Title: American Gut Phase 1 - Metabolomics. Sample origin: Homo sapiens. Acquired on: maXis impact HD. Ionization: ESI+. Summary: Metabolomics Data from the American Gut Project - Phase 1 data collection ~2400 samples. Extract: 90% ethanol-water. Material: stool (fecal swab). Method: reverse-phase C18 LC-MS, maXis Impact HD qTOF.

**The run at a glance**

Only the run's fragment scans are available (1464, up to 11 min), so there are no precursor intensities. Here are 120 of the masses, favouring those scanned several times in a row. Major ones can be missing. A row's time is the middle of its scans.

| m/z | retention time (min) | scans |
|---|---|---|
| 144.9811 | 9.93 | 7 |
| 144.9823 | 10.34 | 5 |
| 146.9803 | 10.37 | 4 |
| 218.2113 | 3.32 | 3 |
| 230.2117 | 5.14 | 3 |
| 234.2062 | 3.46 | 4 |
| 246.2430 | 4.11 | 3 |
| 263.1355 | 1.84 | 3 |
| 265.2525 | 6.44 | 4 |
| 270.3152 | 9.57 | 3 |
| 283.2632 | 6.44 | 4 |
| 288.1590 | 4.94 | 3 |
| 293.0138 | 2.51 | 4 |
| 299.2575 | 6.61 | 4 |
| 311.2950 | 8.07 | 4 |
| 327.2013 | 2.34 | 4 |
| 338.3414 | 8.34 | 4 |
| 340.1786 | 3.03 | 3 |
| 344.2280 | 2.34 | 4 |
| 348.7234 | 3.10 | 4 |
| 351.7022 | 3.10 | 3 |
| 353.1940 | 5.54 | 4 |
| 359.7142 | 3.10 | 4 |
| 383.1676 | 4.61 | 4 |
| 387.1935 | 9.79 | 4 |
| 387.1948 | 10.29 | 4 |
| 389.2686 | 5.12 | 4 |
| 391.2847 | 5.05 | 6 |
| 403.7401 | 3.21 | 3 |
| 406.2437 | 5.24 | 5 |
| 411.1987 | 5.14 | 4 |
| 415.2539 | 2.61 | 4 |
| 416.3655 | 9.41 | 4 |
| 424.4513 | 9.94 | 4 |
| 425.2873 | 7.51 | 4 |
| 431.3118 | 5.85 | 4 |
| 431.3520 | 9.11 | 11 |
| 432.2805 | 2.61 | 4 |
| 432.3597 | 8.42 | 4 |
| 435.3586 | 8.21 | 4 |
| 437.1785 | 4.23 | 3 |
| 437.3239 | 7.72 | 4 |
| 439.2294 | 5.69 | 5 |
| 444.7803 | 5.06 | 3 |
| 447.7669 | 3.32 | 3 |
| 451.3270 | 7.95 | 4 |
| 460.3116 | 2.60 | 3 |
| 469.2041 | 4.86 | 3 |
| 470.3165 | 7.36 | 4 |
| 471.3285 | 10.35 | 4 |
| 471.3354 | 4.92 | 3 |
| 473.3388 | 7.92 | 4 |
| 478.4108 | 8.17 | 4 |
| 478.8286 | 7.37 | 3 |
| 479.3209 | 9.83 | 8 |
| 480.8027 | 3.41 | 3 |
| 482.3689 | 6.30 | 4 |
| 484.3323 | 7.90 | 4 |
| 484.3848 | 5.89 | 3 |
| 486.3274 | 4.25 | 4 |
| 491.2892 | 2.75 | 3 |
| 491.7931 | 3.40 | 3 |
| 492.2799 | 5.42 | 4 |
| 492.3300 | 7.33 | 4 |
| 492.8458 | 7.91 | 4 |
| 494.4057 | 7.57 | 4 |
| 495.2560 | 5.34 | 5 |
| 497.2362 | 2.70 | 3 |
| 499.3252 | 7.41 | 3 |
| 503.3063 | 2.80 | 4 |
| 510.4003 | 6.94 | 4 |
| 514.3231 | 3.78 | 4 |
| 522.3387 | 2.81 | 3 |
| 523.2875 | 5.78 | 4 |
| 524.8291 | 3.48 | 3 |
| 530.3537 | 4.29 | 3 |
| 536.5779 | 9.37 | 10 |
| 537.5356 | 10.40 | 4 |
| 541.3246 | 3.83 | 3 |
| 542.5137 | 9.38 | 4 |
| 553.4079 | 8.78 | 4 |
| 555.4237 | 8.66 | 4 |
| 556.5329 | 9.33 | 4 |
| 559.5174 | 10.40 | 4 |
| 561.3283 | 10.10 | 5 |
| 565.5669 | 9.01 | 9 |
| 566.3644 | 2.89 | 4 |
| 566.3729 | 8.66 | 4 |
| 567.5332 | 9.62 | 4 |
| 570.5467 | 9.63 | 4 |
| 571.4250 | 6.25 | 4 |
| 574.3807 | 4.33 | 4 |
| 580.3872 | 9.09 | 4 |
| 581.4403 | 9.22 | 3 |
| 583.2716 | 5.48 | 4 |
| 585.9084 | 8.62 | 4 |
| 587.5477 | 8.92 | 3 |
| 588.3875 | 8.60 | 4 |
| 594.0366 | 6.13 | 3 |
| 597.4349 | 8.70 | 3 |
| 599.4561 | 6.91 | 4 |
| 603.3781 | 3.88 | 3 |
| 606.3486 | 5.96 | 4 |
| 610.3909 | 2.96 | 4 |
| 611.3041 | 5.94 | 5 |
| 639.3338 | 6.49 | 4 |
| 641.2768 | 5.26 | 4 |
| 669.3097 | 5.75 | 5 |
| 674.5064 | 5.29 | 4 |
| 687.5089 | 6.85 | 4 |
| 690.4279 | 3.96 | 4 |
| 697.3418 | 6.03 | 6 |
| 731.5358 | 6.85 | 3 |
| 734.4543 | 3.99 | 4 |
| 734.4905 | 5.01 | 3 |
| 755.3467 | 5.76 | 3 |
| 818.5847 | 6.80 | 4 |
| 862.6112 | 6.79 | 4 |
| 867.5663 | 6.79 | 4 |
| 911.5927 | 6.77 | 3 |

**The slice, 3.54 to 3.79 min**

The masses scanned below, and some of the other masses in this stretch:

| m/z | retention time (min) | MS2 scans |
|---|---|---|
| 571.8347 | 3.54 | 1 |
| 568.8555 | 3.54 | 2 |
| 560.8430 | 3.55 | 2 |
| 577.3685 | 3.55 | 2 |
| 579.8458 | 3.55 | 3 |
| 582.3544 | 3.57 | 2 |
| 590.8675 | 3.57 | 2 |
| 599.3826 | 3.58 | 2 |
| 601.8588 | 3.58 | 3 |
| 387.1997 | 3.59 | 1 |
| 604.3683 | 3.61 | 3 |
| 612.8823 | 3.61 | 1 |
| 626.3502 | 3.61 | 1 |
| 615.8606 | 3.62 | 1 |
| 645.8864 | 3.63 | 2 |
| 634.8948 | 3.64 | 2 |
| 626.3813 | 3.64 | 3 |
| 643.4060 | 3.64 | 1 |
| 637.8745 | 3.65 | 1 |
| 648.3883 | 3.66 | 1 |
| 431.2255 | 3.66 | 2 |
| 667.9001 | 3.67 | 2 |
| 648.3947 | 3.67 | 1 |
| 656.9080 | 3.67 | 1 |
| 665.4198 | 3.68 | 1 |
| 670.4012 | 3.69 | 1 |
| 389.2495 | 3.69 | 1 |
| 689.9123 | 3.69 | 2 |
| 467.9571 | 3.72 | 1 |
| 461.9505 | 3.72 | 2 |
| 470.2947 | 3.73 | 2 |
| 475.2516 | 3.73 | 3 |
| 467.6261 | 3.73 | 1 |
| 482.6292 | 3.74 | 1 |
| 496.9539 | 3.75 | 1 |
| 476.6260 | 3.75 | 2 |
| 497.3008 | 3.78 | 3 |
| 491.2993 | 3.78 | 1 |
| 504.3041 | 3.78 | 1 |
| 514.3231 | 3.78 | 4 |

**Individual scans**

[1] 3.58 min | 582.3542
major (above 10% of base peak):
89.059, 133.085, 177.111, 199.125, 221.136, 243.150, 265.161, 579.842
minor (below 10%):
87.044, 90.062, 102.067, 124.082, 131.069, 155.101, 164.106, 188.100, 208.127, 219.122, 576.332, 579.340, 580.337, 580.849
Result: Fragments with one fitting formula: 89.059 C4H9O2+, 87.044 C4H7O2+. Possible markers: 89.059 (polyethylene glycol unit). No formula scored well. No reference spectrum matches.

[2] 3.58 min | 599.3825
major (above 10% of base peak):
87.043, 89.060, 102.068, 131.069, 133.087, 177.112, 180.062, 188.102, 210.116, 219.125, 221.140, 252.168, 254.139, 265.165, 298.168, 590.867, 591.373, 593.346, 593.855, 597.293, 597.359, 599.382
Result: Fragments with one fitting formula: 89.060 C4H9O2+, 87.043 C4H7O2+. Possible markers: 89.060 (polyethylene glycol unit). No formula scored well. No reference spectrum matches.

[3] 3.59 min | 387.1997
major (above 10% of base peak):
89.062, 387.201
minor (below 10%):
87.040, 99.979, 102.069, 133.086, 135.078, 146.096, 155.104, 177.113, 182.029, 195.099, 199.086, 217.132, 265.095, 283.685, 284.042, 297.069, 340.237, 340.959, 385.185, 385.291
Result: Fragments with one fitting formula: 146.096 C10H12N+, 133.086 C6H13O3+. Possible markers: 133.086 (polyethylene glycol unit). No formula scored well. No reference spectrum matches.

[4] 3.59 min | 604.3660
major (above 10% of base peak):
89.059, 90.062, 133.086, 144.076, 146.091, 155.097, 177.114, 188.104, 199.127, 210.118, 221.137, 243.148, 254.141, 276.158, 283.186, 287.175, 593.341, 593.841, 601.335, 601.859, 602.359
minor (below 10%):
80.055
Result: Best ion formula, uncertain: C30H54NO11+. This scan alone may not settle the call.

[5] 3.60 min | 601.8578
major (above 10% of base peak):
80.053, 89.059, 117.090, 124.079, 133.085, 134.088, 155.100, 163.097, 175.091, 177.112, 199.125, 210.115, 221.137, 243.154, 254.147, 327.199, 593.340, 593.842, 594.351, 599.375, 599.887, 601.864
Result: Fragments with one fitting formula: 89.059 C4H9O2+. Possible markers: 89.059 (polyethylene glycol unit). No formula scored well. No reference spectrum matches.

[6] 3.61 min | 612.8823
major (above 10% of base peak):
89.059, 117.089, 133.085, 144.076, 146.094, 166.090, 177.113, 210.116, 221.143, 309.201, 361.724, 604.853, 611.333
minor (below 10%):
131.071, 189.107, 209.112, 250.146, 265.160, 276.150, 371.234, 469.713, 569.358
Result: Fragments with one fitting formula: 144.076 C5H10N3O2+, 131.071 C6H11O3+, 89.059 C4H9O2+. Possible markers: 89.059 (polyethylene glycol unit). No formula scored well. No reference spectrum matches.

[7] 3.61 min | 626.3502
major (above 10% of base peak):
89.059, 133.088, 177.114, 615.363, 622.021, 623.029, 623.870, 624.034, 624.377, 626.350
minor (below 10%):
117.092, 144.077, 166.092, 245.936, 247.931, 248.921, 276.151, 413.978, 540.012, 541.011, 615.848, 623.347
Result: Best ion formula, uncertain: C30H53NNaO11+. Another ion of the same compound would help confirm this. Some main peaks are unassigned, so the spectrum may be mixed.

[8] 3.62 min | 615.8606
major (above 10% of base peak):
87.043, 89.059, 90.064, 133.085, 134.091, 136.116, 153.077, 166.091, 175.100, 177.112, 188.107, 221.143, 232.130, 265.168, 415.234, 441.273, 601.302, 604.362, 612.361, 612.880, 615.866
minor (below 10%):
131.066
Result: Fragments with one fitting formula: 89.059 C4H9O2+, 87.043 C4H7O2+. Possible markers: 89.059 (polyethylene glycol unit). No formula scored well. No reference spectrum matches.

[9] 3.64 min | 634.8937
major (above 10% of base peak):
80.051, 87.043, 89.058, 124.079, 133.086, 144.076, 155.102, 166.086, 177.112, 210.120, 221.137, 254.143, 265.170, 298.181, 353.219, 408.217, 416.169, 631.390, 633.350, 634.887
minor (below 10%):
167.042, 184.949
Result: Fragments with one fitting formula: 144.076 C5H10N3O2+, 87.043 C4H7O2+. No formula scored well. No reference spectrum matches.

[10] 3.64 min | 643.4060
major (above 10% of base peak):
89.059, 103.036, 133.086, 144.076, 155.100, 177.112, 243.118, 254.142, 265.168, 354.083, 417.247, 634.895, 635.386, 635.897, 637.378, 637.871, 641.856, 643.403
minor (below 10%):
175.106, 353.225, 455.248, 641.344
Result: Best ion formula, uncertain: C34H59O11+. This scan alone may not settle the call.

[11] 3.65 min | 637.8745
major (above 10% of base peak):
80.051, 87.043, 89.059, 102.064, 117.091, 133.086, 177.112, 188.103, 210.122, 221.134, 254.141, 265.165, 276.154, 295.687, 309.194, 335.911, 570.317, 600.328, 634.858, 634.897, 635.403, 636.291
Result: Fragments with one fitting formula: 117.091 C6H13O2+, 89.059 C4H9O2+. Possible markers: 89.059 (polyethylene glycol unit). No formula scored well. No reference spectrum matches.

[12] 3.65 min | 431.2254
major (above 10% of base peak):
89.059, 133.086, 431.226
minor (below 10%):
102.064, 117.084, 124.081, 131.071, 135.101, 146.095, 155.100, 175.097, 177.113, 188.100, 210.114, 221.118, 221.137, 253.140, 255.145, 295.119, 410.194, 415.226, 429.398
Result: Likely formula C19H36O9 ([M+Na]+, ion C19H36NaO9+). Another ion of the same compound would help confirm this. (p = 0.87).
Annotated peaks:
  89.059 C4H9O2+
  133.086 C6H13O3+
  135.101 C6H15O3+
  175.097 C8H15O4+
  221.118 C13H17O3+
  221.137 C10H21O5+
  253.140 C12H22NaO4+
  431.226 C19H36NaO9+ precursor

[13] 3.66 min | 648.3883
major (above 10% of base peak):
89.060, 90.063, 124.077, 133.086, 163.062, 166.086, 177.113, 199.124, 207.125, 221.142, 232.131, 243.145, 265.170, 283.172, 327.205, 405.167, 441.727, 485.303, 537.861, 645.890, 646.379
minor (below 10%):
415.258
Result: Fragments with one fitting formula: 89.060 C4H9O2+. Possible markers: 89.060 (polyethylene glycol unit). No formula scored well. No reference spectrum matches.

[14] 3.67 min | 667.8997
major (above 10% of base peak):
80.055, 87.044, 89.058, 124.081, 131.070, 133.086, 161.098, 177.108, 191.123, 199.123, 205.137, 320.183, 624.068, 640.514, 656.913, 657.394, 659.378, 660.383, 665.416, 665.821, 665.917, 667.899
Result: Fragments with one fitting formula: 133.086 C6H13O3+, 131.070 C6H11O3+, 87.044 C4H7O2+. Possible markers: 133.086 (polyethylene glycol unit). No formula scored well. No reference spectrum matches.

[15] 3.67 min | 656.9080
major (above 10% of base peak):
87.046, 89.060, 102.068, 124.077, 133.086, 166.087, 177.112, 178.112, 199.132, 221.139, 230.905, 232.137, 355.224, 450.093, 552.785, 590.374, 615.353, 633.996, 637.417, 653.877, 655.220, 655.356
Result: Fragments with one fitting formula: 166.087 C9H12NO2+, 89.060 C4H9O2+. Possible markers: 89.060 (polyethylene glycol unit). No formula scored well. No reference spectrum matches.

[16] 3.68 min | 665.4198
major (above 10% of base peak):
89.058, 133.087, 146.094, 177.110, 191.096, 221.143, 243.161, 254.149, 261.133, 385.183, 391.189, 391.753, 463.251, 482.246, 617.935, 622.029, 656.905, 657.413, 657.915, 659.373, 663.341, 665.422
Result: Best ion formula, uncertain: C32H66KO11+. This scan alone may not settle the call.

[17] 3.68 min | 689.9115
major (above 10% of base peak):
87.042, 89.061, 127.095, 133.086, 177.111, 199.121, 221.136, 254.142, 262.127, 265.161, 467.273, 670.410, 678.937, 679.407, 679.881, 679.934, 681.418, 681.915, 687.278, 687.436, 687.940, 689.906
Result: Fragments with one fitting formula: 133.086 C6H13O3+. Possible markers: 133.086 (polyethylene glycol unit). No formula scored well. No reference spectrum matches.

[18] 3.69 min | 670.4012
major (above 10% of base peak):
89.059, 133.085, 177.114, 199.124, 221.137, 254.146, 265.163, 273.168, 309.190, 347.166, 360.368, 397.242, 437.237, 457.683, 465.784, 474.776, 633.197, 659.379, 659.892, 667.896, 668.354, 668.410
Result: Best ion formula, uncertain: C31H60NO14+. (p = 0.58).
Annotated peaks:
  89.059 C4H9O2+
  133.085 C6H13O3+
  177.114 C11H15NO+•
  221.137 C10H21O5+
  265.163 C12H25O6+
  273.168 C14H25O5+
  309.190 C14H29O7+
  347.166 C26H21N+•
  397.242 C18H37O9+
  437.237 C20H37O10+

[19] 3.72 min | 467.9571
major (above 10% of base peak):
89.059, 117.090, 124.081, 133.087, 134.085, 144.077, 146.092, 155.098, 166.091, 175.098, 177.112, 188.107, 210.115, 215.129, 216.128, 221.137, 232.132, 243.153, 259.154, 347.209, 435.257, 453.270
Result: Fragments with one fitting formula: 133.087 C6H13O3+, 89.059 C4H9O2+. Possible markers: 133.087 (polyethylene glycol unit), 89.059 (polyethylene glycol unit). No formula scored well. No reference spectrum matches.

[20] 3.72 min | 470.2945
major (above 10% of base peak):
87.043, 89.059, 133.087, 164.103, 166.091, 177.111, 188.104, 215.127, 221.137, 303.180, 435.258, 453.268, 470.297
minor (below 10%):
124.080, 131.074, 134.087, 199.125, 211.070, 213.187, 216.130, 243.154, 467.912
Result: Likely formula C21H40O10 ([M+NH4]+, ion C21H44NO10+). (p = 0.88).
Chance of each structure for C21H40O10 [M+NH4]+:
  17% O=C(O)CCCCCCCC(=O)OCCOCCOCCOCCOCCOCCO (in silico)
  83% something else
Annotated peaks:
  87.043 C4H7O2+
  89.059 C4H9O2+
  177.111 C8H17O4+
  215.127 C11H19O4+
  221.137 C10H21O5+
  435.258 C21H39O9+ (H2O + NH3 lost)
  453.268 C21H41O10+ (NH3 lost)
  470.297 C21H44NO10+ precursor

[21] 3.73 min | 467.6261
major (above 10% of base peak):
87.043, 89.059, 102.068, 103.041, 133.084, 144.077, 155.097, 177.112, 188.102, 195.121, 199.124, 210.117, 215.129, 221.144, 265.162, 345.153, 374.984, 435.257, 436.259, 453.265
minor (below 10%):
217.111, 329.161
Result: Fragments with one fitting formula: 89.059 C4H9O2+, 87.043 C4H7O2+. Possible markers: 89.059 (polyethylene glycol unit). No formula scored well. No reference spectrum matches.

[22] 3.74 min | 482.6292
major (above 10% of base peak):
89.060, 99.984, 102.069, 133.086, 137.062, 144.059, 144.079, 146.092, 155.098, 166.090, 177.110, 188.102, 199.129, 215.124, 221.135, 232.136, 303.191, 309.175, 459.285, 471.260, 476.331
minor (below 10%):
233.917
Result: Fragments with one fitting formula: 146.092 C5H12N3O2+, 133.086 C6H13O3+, 89.060 C4H9O2+. Possible markers: 133.086 (polyethylene glycol unit), 89.060 (polyethylene glycol unit). No formula scored well. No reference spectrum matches.

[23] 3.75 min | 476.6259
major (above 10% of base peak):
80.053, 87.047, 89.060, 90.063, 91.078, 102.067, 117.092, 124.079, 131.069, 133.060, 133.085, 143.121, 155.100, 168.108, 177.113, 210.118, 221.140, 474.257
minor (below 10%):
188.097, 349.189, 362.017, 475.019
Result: Fragments with one fitting formula: 89.060 C4H9O2+. Possible markers: 89.060 (polyethylene glycol unit). No formula scored well. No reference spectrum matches.

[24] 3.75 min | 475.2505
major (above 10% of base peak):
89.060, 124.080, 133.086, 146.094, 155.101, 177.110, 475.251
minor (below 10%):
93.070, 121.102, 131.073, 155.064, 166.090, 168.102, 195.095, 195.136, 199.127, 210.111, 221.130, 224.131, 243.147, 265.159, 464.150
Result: Elutes with scan 20, and together they fit one molecule, C21H40O10, as [M+NH4]+ there and [M+Na]+ here. The ion is then C21H40NaO10+.

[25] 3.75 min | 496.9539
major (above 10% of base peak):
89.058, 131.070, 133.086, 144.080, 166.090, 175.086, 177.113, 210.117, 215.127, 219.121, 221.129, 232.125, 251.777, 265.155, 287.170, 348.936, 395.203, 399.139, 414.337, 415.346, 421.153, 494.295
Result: Fragments with one fitting formula: 144.080 C10H10N+, 133.086 C6H13O3+. Possible markers: 133.086 (polyethylene glycol unit). No formula scored well. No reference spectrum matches.

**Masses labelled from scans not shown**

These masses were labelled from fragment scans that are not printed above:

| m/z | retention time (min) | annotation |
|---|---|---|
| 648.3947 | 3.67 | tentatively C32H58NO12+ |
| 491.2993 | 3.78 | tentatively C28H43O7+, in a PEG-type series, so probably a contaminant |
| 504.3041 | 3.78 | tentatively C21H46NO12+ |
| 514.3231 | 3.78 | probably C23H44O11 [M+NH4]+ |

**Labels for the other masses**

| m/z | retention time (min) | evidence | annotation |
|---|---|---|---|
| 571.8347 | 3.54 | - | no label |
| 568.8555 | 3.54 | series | likely an ethoxylated polymer, in a series 44.026 Da apart in neutral mass |
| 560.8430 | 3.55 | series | likely an ethoxylated polymer, in a series 44.026 Da apart in neutral mass |
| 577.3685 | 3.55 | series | likely an ethoxylated polymer, in a series 44.026 Da apart in neutral mass |
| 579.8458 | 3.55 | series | likely an ethoxylated polymer, in a series 44.026 Da apart in neutral mass |
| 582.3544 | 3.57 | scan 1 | no label |
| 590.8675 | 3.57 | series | likely an ethoxylated polymer, in a series 44.026 Da apart in neutral mass |
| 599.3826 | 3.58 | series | likely an ethoxylated polymer, in a series 44.026 Da apart in neutral mass |
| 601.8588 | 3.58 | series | likely an ethoxylated polymer, in a series 44.026 Da apart in neutral mass |
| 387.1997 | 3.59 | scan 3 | no label |
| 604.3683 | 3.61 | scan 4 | tentatively C30H54NO11+ |
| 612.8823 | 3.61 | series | likely an ethoxylated polymer, in a series 44.026 Da apart in neutral mass |
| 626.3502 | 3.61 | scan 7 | tentatively C30H53NNaO11+ (the spectrum may be mixed) |
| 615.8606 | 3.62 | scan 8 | no label |
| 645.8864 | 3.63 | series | likely an ethoxylated polymer, in a series 44.026 Da apart in neutral mass |
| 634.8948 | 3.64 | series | likely an ethoxylated polymer, in a series 44.026 Da apart in neutral mass |
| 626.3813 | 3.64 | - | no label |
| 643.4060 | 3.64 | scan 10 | tentatively C34H59O11+, in a PEG-type series, so probably a contaminant |
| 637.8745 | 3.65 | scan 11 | no label |
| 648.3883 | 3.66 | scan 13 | no label |
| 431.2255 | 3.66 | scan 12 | probably C19H36O9 [M+Na]+ |
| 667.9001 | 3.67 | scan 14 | no label |
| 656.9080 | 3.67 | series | likely an ethoxylated polymer, in a series 44.026 Da apart in neutral mass |
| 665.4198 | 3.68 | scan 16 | tentatively C32H66KO11+ |
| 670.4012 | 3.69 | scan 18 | tentatively C31H60NO14+ |
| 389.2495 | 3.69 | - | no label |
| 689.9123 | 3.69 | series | likely an ethoxylated polymer, in a series 44.026 Da apart in neutral mass |
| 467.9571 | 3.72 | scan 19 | no label |
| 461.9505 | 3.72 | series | likely an ethoxylated polymer, in a series 44.026 Da apart in neutral mass |
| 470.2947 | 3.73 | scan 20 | probably C21H40O10 [M+NH4]+ |
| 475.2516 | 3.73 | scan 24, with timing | probably [M+Na]+ of the molecule that gives 470.2947 (C21H40O10) |
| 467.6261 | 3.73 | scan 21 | no label |
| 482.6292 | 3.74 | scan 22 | no label |
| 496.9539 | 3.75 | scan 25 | no label |
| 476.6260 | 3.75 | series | likely an ethoxylated polymer, in a series 44.026 Da apart in neutral mass |
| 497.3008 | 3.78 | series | likely an ethoxylated polymer, in a series 44.026 Da apart in neutral mass |

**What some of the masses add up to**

- At 3.73 min, 2 masses probably come from one molecule, C21H40O10: 470.2947 [M+NH4]+ and 475.2516 [M+Na]+.